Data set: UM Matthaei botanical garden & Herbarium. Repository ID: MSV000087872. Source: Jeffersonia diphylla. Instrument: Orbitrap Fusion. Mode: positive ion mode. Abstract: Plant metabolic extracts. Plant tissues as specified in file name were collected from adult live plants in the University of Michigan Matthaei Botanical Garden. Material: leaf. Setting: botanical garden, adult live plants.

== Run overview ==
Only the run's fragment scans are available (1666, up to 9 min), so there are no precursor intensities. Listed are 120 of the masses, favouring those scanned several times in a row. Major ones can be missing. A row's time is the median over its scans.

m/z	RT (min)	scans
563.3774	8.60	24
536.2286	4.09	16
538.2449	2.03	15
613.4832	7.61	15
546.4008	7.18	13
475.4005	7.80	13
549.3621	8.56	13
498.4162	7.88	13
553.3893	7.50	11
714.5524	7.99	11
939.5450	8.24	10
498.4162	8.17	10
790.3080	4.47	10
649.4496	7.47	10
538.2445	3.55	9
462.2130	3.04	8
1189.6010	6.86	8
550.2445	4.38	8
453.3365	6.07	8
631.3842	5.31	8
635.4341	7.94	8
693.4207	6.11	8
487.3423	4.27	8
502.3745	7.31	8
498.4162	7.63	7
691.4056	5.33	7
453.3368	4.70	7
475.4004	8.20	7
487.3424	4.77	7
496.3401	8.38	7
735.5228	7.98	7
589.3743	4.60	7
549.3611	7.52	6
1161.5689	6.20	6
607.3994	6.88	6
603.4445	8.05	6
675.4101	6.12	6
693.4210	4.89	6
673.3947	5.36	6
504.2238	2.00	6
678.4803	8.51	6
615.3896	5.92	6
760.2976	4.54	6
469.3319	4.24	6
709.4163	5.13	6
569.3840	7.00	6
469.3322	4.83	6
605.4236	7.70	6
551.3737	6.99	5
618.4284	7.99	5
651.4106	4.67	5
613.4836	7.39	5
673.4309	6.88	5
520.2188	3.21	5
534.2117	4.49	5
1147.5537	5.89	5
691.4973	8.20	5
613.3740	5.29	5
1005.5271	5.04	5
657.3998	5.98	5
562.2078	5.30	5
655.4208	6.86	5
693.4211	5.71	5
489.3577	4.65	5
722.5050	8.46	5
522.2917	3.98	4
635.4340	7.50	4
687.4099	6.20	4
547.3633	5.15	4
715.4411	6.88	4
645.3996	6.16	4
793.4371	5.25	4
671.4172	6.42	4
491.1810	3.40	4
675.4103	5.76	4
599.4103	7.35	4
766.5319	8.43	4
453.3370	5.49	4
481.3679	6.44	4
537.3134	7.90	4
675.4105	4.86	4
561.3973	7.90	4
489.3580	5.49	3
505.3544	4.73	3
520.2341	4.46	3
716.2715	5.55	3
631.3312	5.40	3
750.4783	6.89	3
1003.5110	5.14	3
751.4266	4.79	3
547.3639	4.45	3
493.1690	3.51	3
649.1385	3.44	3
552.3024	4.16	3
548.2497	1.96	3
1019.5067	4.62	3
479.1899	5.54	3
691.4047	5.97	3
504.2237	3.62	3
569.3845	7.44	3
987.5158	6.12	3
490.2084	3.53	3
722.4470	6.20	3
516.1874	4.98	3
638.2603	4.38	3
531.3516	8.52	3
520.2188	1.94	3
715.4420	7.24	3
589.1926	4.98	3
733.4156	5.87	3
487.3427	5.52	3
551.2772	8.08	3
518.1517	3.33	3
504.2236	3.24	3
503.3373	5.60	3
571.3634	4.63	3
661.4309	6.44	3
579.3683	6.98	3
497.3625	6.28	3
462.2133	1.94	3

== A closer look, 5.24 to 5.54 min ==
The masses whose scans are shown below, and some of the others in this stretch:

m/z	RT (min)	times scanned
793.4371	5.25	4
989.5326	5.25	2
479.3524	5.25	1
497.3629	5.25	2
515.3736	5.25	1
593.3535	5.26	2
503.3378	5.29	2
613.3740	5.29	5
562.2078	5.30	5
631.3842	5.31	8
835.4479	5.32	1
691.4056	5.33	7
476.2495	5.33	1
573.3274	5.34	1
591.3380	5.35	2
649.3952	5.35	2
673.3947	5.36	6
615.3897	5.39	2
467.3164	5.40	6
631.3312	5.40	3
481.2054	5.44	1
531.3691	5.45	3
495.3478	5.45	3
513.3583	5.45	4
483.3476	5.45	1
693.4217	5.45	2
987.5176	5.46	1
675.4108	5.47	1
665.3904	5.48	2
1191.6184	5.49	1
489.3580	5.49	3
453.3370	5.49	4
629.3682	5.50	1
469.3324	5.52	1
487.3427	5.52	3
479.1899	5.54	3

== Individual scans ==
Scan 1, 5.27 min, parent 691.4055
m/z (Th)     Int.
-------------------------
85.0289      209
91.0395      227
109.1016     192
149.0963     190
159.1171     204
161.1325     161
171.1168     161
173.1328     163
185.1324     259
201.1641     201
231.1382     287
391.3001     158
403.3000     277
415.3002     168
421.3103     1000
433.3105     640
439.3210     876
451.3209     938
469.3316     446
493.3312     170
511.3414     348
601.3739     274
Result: Composition C38H59O11+; not identified further.
Assigned peaks: 601.3739 = C35H53O8+ (loss of C3H6O3); 511.3414 = C32H47O5+; 493.3312 = C32H45O4+; 469.3316 = C30H45O4+; 451.3209 = C30H43O3+; 439.3210 = C29H43O3+; 433.3105 = C30H41O2+; 421.3103 = C29H41O2+; 403.3000 = C29H39O+; 391.3001 = C28H39O+; 231.1382 = C15H19O2+; 185.1324 = C14H17+; 171.1168 = C13H15+; 149.0963 = C10H13O+; 109.1016 = C8H13+; 91.0395 = C3H7O3+; 85.0289 = C4H5O2+

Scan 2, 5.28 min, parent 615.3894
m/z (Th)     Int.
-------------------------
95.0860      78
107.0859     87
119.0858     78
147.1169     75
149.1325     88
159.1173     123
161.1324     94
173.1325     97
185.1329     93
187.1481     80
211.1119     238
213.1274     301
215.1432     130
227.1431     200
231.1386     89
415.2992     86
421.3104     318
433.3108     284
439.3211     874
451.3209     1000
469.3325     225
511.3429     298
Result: Composition C36H55O8+; not identified further.
Assigned peaks: 511.3429 = C32H47O5+; 469.3325 = C30H45O4+; 451.3209 = C30H43O3+; 439.3211 = C29H43O3+; 433.3108 = C30H41O2+; 421.3104 = C29H41O2+; 231.1386 = C15H19O2+; 227.1431 = C16H19O+; 215.1432 = C15H19O+; 213.1274 = C15H17O+; 211.1119 = C15H15O+; 185.1329 = C14H17+; 119.0858 = C9H11+; 107.0859 = C8H11+; 95.0860 = C7H11+

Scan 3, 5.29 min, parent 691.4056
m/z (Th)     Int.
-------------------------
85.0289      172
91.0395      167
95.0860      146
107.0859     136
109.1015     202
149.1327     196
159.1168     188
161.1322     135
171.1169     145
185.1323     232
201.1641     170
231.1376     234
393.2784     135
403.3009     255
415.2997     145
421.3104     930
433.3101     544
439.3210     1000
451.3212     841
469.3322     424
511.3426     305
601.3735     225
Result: Composition C38H59O11+; not identified further.
Assigned peaks: 601.3735 = C35H53O8+ (loss of C3H6O3); 511.3426 = C32H47O5+; 469.3322 = C30H45O4+; 451.3212 = C30H43O3+; 439.3210 = C29H43O3+; 433.3101 = C30H41O2+; 421.3104 = C29H41O2+; 403.3009 = C29H39O+; 393.2784 = C27H37O2+; 231.1376 = C15H19O2+; 185.1323 = C14H17+; 171.1169 = C13H15+; 109.1015 = C8H13+; 107.0859 = C8H11+; 95.0860 = C7H11+; 91.0395 = C3H7O3+; 85.0289 = C4H5O2+

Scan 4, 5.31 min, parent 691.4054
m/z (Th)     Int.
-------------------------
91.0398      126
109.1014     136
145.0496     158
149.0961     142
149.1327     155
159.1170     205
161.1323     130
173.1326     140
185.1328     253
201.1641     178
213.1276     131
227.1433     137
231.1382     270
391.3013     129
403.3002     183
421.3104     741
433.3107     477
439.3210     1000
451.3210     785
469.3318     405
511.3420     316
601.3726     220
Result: Composition C38H59O11+; not identified further.
Assigned peaks: 601.3726 = C35H53O8+ (loss of C3H6O3); 511.3420 = C32H47O5+; 469.3318 = C30H45O4+; 451.3210 = C30H43O3+; 439.3210 = C29H43O3+; 433.3107 = C30H41O2+; 421.3104 = C29H41O2+; 403.3002 = C29H39O+; 391.3013 = C28H39O+; 231.1382 = C15H19O2+; 227.1433 = C16H19O+; 213.1276 = C15H17O+; 185.1328 = C14H17+; 149.0961 = C10H13O+; 145.0496 = C6H9O4+; 109.1014 = C8H13+; 91.0398 = C3H7O3+

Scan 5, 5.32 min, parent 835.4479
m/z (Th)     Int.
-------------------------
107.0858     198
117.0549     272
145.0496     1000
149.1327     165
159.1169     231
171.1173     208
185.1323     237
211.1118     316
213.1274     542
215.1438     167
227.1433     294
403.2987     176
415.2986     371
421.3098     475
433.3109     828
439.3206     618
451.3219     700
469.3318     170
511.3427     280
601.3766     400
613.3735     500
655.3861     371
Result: Best ion formula, uncertain: C44H67O15+.
Assigned peaks: 655.3861 = C38H55O9+; 613.3735 = C36H53O8+; 601.3766 = C35H53O8+; 511.3427 = C32H47O5+; 469.3318 = C30H45O4+; 451.3219 = C30H43O3+; 439.3206 = C29H43O3+; 433.3109 = C30H41O2+; 421.3098 = C29H41O2+; 415.2986 = C30H39O+; 403.2987 = C29H39O+; 227.1433 = C16H19O+; 215.1438 = C15H19O+; 213.1274 = C15H17O+; 211.1118 = C15H15O+; 185.1323 = C14H17+; 171.1173 = C13H15+; 145.0496 = C6H9O4+; 117.0549 = C5H9O3+; 107.0858 = C8H11+

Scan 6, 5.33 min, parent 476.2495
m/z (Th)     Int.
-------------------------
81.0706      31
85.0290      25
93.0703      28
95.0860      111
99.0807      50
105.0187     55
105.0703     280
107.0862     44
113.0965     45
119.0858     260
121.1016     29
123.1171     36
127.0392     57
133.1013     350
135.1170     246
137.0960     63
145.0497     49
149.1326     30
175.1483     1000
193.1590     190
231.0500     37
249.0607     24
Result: C22H38NO10+; most likely C22H34O10 as [M+NH4]+. No structure assigned.
Assigned peaks: 193.1590 = C13H21O+; 175.1483 = C13H19+; 145.0497 = C6H9O4+; 137.0960 = C9H13O+; 135.1170 = C10H15+; 127.0392 = C6H7O3+; 119.0858 = C9H11+; 113.0965 = C7H13O+; 107.0862 = C8H11+; 105.0703 = C8H9+; 105.0187 = C3H5O4+; 99.0807 = C6H11O+; 95.0860 = C7H11+

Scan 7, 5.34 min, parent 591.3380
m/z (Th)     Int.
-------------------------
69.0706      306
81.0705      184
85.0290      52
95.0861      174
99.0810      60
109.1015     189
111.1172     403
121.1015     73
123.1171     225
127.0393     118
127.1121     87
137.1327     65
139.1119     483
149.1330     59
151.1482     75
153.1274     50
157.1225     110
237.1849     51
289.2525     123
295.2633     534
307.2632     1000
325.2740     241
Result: Composition C29H51O12+; not identified further. This ion alone may not settle the call.
Assigned peaks: 325.2740 = C20H37O3+; 307.2632 = C20H35O2+; 295.2633 = C19H35O2+; 289.2525 = C20H33O+; 237.1849 = C15H25O2+; 157.1225 = C9H17O2+; 153.1274 = C10H17O+; 151.1482 = C11H19+; 139.1119 = C9H15O+; 137.1327 = C10H17+; 127.1121 = C8H15O+; 127.0393 = C6H7O3+; 123.1171 = C9H15+; 111.1172 = C8H15+; 109.1015 = C8H13+; 99.0810 = C6H11O+; 95.0861 = C7H11+; 85.0290 = C4H5O2+; 81.0705 = C6H9+; 69.0706 = C5H9+

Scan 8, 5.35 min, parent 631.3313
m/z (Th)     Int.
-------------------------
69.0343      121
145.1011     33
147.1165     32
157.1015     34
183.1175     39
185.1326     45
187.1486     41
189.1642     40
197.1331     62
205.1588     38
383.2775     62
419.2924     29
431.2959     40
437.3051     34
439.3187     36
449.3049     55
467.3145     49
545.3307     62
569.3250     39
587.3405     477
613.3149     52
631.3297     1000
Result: C29H52NaO13+; most likely C29H52O13 as [M+Na]+. No structure assigned. This scan alone may not settle the call.
Assigned peaks: 631.3297 = precursor; 587.3405 = C28H52NaO11+ (loss of CO2); 545.3307 = C26H50NaO10+ (loss of C3H2O3); 383.2775 = C20H40NaO5+; 197.1331 = C15H17+; 185.1326 = C14H17+; 183.1175 = C14H15+; 157.1015 = C12H13+; 145.1011 = C11H13+; 69.0343 = C4H5O+

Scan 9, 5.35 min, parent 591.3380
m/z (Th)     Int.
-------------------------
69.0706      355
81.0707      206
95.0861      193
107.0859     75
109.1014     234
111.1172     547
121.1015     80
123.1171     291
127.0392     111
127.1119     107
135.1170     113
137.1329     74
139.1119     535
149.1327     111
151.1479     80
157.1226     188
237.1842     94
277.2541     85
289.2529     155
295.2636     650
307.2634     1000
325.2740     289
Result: Best ion formula, uncertain: C29H51O12+. This ion alone may not settle the call.
Assigned peaks: 325.2740 = C20H37O3+; 307.2634 = C20H35O2+; 295.2636 = C19H35O2+; 289.2529 = C20H33O+; 277.2541 = C19H33O+; 237.1842 = C15H25O2+; 157.1226 = C9H17O2+; 151.1479 = C11H19+; 139.1119 = C9H15O+; 137.1329 = C10H17+; 135.1170 = C10H15+; 127.1119 = C8H15O+; 127.0392 = C6H7O3+; 123.1171 = C9H15+; 111.1172 = C8H15+; 109.1014 = C8H13+; 107.0859 = C8H11+; 95.0861 = C7H11+; 81.0707 = C6H9+; 69.0706 = C5H9+

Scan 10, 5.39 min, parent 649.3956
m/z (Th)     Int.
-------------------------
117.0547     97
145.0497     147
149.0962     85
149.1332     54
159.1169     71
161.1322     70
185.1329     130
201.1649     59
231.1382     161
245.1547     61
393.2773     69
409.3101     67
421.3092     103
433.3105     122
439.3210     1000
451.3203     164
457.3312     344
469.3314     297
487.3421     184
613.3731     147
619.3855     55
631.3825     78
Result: C36H57O10+; most likely C36H56O10 as [M+H]+. No structure assigned. Likely class: Prenol lipids.
Assigned peaks: 631.3825 = C36H55O9+ (loss of H2O); 619.3855 = C35H55O9+ (loss of CH2O); 613.3731 = C36H53O8+ (loss of 2 H2O); 487.3421 = C30H47O5+; 469.3314 = C30H45O4+; 457.3312 = C29H45O4+; 451.3203 = C30H43O3+; 439.3210 = C29H43O3+; 421.3092 = C29H41O2+; 409.3101 = C28H41O2+; 393.2773 = C27H37O2+; 245.1547 = C16H21O2+; 231.1382 = C15H19O2+; 185.1329 = C14H17+; 149.0962 = C10H13O+; 145.0497 = C6H9O4+; 117.0547 = C5H9O3+

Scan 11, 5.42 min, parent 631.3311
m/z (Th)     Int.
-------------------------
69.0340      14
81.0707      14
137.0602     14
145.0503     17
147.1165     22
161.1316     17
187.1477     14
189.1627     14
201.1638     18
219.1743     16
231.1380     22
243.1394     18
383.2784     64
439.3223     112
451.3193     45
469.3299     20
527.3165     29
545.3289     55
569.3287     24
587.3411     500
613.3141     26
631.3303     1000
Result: C29H52NaO13+; most likely C29H52O13 as [M+Na]+. No structure assigned.
Assigned peaks: 631.3303 = precursor; 587.3411 = C28H52NaO11+ (loss of CO2); 569.3287 = C28H50NaO10+ (loss of CH2O3); 545.3289 = C26H50NaO10+ (loss of C3H2O3); 231.1380 = C15H19O2+

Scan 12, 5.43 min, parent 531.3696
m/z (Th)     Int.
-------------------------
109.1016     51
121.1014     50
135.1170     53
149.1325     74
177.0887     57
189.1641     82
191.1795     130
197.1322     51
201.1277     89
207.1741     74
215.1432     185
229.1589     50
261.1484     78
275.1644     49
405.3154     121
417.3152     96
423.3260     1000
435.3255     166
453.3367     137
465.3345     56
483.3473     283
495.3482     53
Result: C32H51O6+; most likely C32H50O6 as [M+H]+. No structure assigned.
Assigned peaks: 495.3482 = C32H47O4+ (loss of 2 H2O); 483.3473 = C31H47O4+ (loss of CH4O2); 465.3345 = C31H45O3+; 453.3367 = C30H45O3+ (loss of C2H6O3); 435.3255 = C30H43O2+; 423.3260 = C29H43O2+; 417.3152 = C30H41O+; 405.3154 = C29H41O+; 275.1644 = C17H23O3+; 261.1484 = C16H21O3+; 229.1589 = C16H21O+; 215.1432 = C15H19O+; 207.1741 = C14H23O+; 201.1277 = C14H17O+; 197.1322 = C15H17+; 191.1795 = C14H23+; 135.1170 = C10H15+; 109.1016 = C8H13+

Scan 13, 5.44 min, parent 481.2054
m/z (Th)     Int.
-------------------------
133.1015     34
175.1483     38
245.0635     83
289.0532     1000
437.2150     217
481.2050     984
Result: C22H34NaO10+; most likely C22H34O10 as [M+Na]+. No structure assigned.
Assigned peaks: 481.2050 = precursor; 437.2150 = C21H34NaO8+ (loss of CO2); 289.0532 = C9H14NaO9+; 245.0635 = C8H14NaO7+

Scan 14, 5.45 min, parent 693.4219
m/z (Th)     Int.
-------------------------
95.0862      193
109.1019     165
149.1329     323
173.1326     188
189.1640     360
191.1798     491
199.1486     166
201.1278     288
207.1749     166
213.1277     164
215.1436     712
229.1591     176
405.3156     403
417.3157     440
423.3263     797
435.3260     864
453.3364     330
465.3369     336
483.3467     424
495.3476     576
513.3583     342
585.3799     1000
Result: Composition C38H61O11+; not identified further.
Assigned peaks: 585.3799 = C35H53O7+; 513.3583 = C32H49O5+; 495.3476 = C32H47O4+; 483.3467 = C31H47O4+; 465.3369 = C31H45O3+; 453.3364 = C30H45O3+; 435.3260 = C30H43O2+; 423.3263 = C29H43O2+; 405.3156 = C29H41O+; 229.1591 = C16H21O+; 215.1436 = C15H19O+; 213.1277 = C15H17O+; 207.1749 = C14H23O+; 201.1278 = C14H17O+; 199.1486 = C15H19+; 191.1798 = C14H23+; 109.1019 = C8H13+; 95.0862 = C7H11+

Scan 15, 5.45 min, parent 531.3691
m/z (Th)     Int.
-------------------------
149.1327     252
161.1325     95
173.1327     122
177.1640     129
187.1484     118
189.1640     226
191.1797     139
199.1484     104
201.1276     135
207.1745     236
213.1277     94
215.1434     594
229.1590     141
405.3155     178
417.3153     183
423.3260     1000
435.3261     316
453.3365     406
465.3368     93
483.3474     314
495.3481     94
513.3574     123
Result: Composition C32H51O6+; not identified further. Likely class: Prenol lipids.
Assigned peaks: 513.3574 = C32H49O5+ (loss of H2O); 495.3481 = C32H47O4+ (loss of 2 H2O); 483.3474 = C31H47O4+ (loss of CH4O2); 465.3368 = C31H45O3+; 453.3365 = C30H45O3+ (loss of C2H6O3); 435.3261 = C30H43O2+; 423.3260 = C29H43O2+; 417.3153 = C30H41O+; 405.3155 = C29H41O+; 229.1590 = C16H21O+; 215.1434 = C15H19O+; 213.1277 = C15H17O+; 207.1745 = C14H23O+; 201.1276 = C14H17O+; 199.1484 = C15H19+; 191.1797 = C14H23+; 177.1640 = C13H21+

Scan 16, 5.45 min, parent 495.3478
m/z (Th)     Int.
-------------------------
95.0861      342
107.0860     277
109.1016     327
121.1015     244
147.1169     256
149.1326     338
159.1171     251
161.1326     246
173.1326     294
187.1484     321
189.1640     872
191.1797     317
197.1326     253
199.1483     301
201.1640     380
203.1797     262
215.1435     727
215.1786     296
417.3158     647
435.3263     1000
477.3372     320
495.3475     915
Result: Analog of 2a-Acetoxy-3,22-stictandione (CC(=O)OC1CC2(C)C(CCC3(C)C2CCC2C4(C)CCC(C)(C)C(=O)C4CCC23C)C(C)(C)C1=O); mass difference -4.0313, -H4. Formula C32H46O4, [M+H]+. The scaffold is a hypothesis.
Assigned peaks: 495.3475 = precursor; 435.3263 = C30H43O2+ (loss of C2H4O2); 417.3158 = C30H41O+ (loss of C2H6O3); 215.1786 = C16H23+; 215.1435 = C15H19O+; 203.1797 = C15H23+; 199.1483 = C15H19+; 197.1326 = C15H17+; 191.1797 = C14H23+; 109.1016 = C8H13+; 107.0860 = C8H11+; 95.0861 = C7H11+

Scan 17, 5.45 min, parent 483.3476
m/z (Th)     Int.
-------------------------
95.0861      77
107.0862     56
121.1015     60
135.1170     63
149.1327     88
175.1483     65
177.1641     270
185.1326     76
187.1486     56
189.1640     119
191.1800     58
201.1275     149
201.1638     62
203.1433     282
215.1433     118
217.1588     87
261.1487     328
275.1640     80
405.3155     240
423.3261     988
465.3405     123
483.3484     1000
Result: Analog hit: methyl betulonate | C=C(C)C1CCC2(C(=O)OC)CCC3(C)C(CCC4C5(C)CCC(=O)C(C)(C)C5CCC43C)C12 | [M+H]+ | delta +13.9793 | +O -H2. Ion C31H47O4+, neutral C31H46O4. The link is tentative.
Assigned peaks: 483.3484 = precursor; 423.3261 = C29H43O2+ (loss of C2H4O2); 405.3155 = C29H41O+ (loss of C2H6O3); 275.1640 = C17H23O3+; 261.1487 = C16H21O3+; 217.1588 = C15H21O+; 215.1433 = C15H19O+; 203.1433 = C14H19O+; 201.1275 = C14H17O+; 191.1800 = C14H23+; 185.1326 = C14H17+; 177.1641 = C13H21+; 175.1483 = C13H19+; 135.1170 = C10H15+; 107.0862 = C8H11+; 95.0861 = C7H11+

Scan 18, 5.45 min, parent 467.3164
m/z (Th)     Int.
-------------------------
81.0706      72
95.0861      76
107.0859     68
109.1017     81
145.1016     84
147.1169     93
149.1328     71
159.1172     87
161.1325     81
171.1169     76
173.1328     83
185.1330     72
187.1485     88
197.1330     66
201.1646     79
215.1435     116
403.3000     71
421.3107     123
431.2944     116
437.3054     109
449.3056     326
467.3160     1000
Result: Composition C30H43O4+; not identified further.
Assigned peaks: 467.3160 = precursor; 449.3056 = C30H41O3+ (loss of H2O); 437.3054 = C29H41O3+ (loss of CH2O); 431.2944 = C30H39O2+ (loss of 2 H2O); 421.3107 = C29H41O2+ (loss of CH2O2); 403.3000 = C29H39O+ (loss of CH2O2 + H2O); 215.1435 = C15H19O+; 197.1330 = C15H17+; 185.1330 = C14H17+; 171.1169 = C13H15+; 145.1016 = C11H13+; 109.1017 = C8H13+; 107.0859 = C8H11+; 95.0861 = C7H11+; 81.0706 = C6H9+

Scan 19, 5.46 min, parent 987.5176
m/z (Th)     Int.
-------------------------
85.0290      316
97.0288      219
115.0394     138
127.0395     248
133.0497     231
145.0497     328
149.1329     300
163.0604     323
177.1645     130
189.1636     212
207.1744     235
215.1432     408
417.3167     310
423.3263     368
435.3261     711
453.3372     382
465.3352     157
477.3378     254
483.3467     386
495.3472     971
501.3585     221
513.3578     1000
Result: C49H79O20+; most likely C49H78O20 as [M+H]+. No structure assigned.
Assigned peaks: 513.3578 = C32H49O5+; 501.3585 = C31H49O5+; 495.3472 = C32H47O4+; 483.3467 = C31H47O4+; 477.3378 = C32H45O3+; 465.3352 = C31H45O3+; 453.3372 = C30H45O3+; 435.3261 = C30H43O2+; 423.3263 = C29H43O2+; 417.3167 = C30H41O+; 215.1432 = C15H19O+; 207.1744 = C14H23O+; 177.1645 = C13H21+; 163.0604 = C6H11O5+; 145.0497 = C6H9O4+; 133.0497 = C5H9O4+; 127.0395 = C6H7O3+; 115.0394 = C5H7O3+; 97.0288 = C5H5O2+; 85.0290 = C4H5O2+

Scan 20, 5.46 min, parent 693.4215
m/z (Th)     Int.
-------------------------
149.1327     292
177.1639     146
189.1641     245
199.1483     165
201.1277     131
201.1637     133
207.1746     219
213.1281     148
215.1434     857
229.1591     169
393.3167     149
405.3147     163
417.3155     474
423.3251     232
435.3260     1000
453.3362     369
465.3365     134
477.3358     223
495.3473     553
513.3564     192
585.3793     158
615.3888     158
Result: C38H61O11+; most likely C38H60O11 as [M+H]+. No structure assigned.
Assigned peaks: 615.3888 = C36H55O8+ (loss of C2H6O3); 585.3793 = C35H53O7+; 513.3564 = C32H49O5+; 495.3473 = C32H47O4+; 465.3365 = C31H45O3+; 453.3362 = C30H45O3+; 435.3260 = C30H43O2+; 423.3251 = C29H43O2+; 405.3147 = C29H41O+; 393.3167 = C28H41O+; 229.1591 = C16H21O+; 215.1434 = C15H19O+; 213.1281 = C15H17O+; 207.1746 = C14H23O+; 201.1277 = C14H17O+; 199.1483 = C15H19+; 177.1639 = C13H21+

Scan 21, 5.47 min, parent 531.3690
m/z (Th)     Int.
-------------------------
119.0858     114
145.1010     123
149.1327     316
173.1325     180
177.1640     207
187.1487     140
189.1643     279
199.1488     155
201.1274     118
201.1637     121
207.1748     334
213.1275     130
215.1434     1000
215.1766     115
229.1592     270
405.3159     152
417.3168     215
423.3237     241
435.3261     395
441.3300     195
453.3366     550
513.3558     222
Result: Composition C32H51O6+; not identified further.
Assigned peaks: 513.3558 = C32H49O5+ (loss of H2O); 453.3366 = C30H45O3+ (loss of C2H6O3); 435.3261 = C30H43O2+; 417.3168 = C30H41O+; 405.3159 = C29H41O+; 229.1592 = C16H21O+; 215.1434 = C15H19O+; 213.1275 = C15H17O+; 207.1748 = C14H23O+; 201.1274 = C14H17O+; 199.1488 = C15H19+; 177.1640 = C13H21+; 145.1010 = C11H13+; 119.0858 = C9H11+

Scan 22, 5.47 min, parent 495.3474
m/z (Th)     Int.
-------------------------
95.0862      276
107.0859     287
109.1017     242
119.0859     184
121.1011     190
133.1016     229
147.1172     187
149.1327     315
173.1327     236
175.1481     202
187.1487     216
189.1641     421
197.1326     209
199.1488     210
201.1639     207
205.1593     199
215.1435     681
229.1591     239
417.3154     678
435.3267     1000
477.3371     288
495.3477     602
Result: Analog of 2a-Acetoxy-3,22-stictandione (CC(=O)OC1CC2(C)C(CCC3(C)C2CCC2C4(C)CCC(C)(C)C(=O)C4CCC23C)C(C)(C)C1=O); mass difference -4.0313, -H4. Formula C32H46O4, [M+H]+. Treat the relationship as a lead only.
Assigned peaks: 495.3477 = precursor; 435.3267 = C30H43O2+ (loss of C2H4O2); 417.3154 = C30H41O+ (loss of C2H6O3); 229.1591 = C16H21O+; 215.1435 = C15H19O+; 199.1488 = C15H19+; 197.1326 = C15H17+; 175.1481 = C13H19+; 119.0859 = C9H11+; 109.1017 = C8H13+; 107.0859 = C8H11+; 95.0862 = C7H11+

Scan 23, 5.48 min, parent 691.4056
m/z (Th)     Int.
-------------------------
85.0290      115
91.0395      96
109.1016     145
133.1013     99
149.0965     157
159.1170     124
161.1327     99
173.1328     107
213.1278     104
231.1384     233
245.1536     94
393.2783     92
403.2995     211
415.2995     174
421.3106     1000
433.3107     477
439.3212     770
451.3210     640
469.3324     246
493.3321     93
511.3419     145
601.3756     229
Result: Composition C38H59O11+; not identified further.
Assigned peaks: 601.3756 = C35H53O8+ (loss of C3H6O3); 511.3419 = C32H47O5+; 493.3321 = C32H45O4+; 469.3324 = C30H45O4+; 451.3210 = C30H43O3+; 439.3212 = C29H43O3+; 433.3107 = C30H41O2+; 421.3106 = C29H41O2+; 403.2995 = C29H39O+; 393.2783 = C27H37O2+; 245.1536 = C16H21O2+; 231.1384 = C15H19O2+; 213.1278 = C15H17O+; 149.0965 = C10H13O+; 109.1016 = C8H13+; 91.0395 = C3H7O3+; 85.0290 = C4H5O2+

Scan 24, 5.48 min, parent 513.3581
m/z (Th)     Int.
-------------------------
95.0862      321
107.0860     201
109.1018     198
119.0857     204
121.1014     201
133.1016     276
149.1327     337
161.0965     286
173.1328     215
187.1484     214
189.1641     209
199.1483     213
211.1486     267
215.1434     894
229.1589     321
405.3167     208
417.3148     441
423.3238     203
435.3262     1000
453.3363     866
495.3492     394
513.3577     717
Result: Composition C32H49O5+; not identified further.
Assigned peaks: 513.3577 = precursor; 495.3492 = C32H47O4+ (loss of H2O); 453.3363 = C30H45O3+ (loss of C2H4O2); 435.3262 = C30H43O2+ (loss of C2H6O3); 417.3148 = C30H41O+; 405.3167 = C29H41O+; 229.1589 = C16H21O+; 215.1434 = C15H19O+; 211.1486 = C16H19+; 199.1483 = C15H19+; 161.0965 = C11H13O+; 119.0857 = C9H11+; 109.1018 = C8H13+; 107.0860 = C8H11+; 95.0862 = C7H11+

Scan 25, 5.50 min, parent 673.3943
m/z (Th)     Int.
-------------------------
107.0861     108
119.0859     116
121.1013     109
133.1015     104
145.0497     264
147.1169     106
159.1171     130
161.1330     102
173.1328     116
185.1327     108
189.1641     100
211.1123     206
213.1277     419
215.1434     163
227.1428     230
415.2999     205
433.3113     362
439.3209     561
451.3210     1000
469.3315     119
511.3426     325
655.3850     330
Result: Composition C38H57O10+; not identified further.
Assigned peaks: 655.3850 = C38H55O9+ (loss of H2O); 511.3426 = C32H47O5+; 469.3315 = C30H45O4+; 451.3210 = C30H43O3+; 439.3209 = C29H43O3+; 433.3113 = C30H41O2+; 415.2999 = C30H39O+; 227.1428 = C16H19O+; 215.1434 = C15H19O+; 213.1277 = C15H17O+; 211.1123 = C15H15O+; 185.1327 = C14H17+; 145.0497 = C6H9O4+; 119.0859 = C9H11+; 107.0861 = C8H11+

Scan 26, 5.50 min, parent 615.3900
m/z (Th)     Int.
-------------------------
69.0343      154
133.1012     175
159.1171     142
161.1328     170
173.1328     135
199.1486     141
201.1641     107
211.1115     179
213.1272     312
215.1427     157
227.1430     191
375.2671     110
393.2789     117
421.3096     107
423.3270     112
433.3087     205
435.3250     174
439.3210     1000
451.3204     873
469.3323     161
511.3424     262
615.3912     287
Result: Composition C36H55O8+; not identified further.
Assigned peaks: 615.3912 = precursor; 511.3424 = C32H47O5+; 469.3323 = C30H45O4+; 451.3204 = C30H43O3+; 439.3210 = C29H43O3+; 435.3250 = C30H43O2+; 433.3087 = C30H41O2+; 423.3270 = C29H43O2+; 421.3096 = C29H41O2+; 393.2789 = C27H37O2+; 375.2671 = C27H35O+; 227.1430 = C16H19O+; 215.1427 = C15H19O+; 213.1272 = C15H17O+; 211.1115 = C15H15O+; 199.1486 = C15H19+; 69.0343 = C4H5O+

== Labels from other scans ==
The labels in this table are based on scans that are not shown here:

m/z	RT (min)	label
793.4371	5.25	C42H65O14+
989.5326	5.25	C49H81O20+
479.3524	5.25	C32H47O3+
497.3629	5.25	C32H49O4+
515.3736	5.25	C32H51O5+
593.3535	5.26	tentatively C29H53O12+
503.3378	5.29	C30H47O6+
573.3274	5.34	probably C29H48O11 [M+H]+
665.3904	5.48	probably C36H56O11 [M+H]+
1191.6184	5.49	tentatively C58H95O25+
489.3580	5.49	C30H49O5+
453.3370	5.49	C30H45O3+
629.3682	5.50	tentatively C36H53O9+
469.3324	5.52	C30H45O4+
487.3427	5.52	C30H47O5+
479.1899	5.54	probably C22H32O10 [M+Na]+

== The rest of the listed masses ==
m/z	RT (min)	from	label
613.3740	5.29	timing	probably [M+H-2H2O]+ of the molecule that gives 649.3952 (C36H56O10)
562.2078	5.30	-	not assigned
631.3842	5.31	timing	probably [M+H-H2O]+ of the molecule that gives 649.3952 (C36H56O10)
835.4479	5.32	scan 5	tentatively C44H67O15+
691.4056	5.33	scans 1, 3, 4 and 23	C38H59O11+
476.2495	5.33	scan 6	probably C22H34O10 [M+NH4]+
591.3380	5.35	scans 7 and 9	probably C29H51O12+
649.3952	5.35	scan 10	probably C36H56O10 [M+H]+
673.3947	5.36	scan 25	C38H57O10+
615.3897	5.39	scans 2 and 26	C36H55O8+
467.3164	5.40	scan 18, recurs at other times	C30H43O4+ (perhaps background, or a peak's tail)
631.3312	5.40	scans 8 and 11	probably C29H52O13 [M+Na]+
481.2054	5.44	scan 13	probably C22H34O10 [M+Na]+
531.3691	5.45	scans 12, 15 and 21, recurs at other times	probably C32H50O6 [M+H]+ (perhaps background, or a peak's tail)
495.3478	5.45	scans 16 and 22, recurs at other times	probably C32H46O4 [M+H]+ (perhaps background, or a peak's tail)
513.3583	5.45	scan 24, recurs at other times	C32H49O5+ (perhaps background, or a peak's tail)
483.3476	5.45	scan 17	probably C31H46O4 [M+H]+
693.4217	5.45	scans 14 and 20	probably C38H60O11 [M+H]+
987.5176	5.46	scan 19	probably C49H78O20 [M+H]+
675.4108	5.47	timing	probably [M+H-H2O]+ of the molecule that gives 693.4217 (C38H60O11)

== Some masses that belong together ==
- At 5.35 min, 3 masses probably come from one molecule, C36H56O10: 649.3952 [M+H]+, 631.3842 [M+H-H2O]+ and 613.3740 [M+H-2H2O]+.
- At 5.45 min, 2 masses probably come from one molecule, C38H60O11: 693.4217 [M+H]+ and 675.4108 [M+H-H2O]+.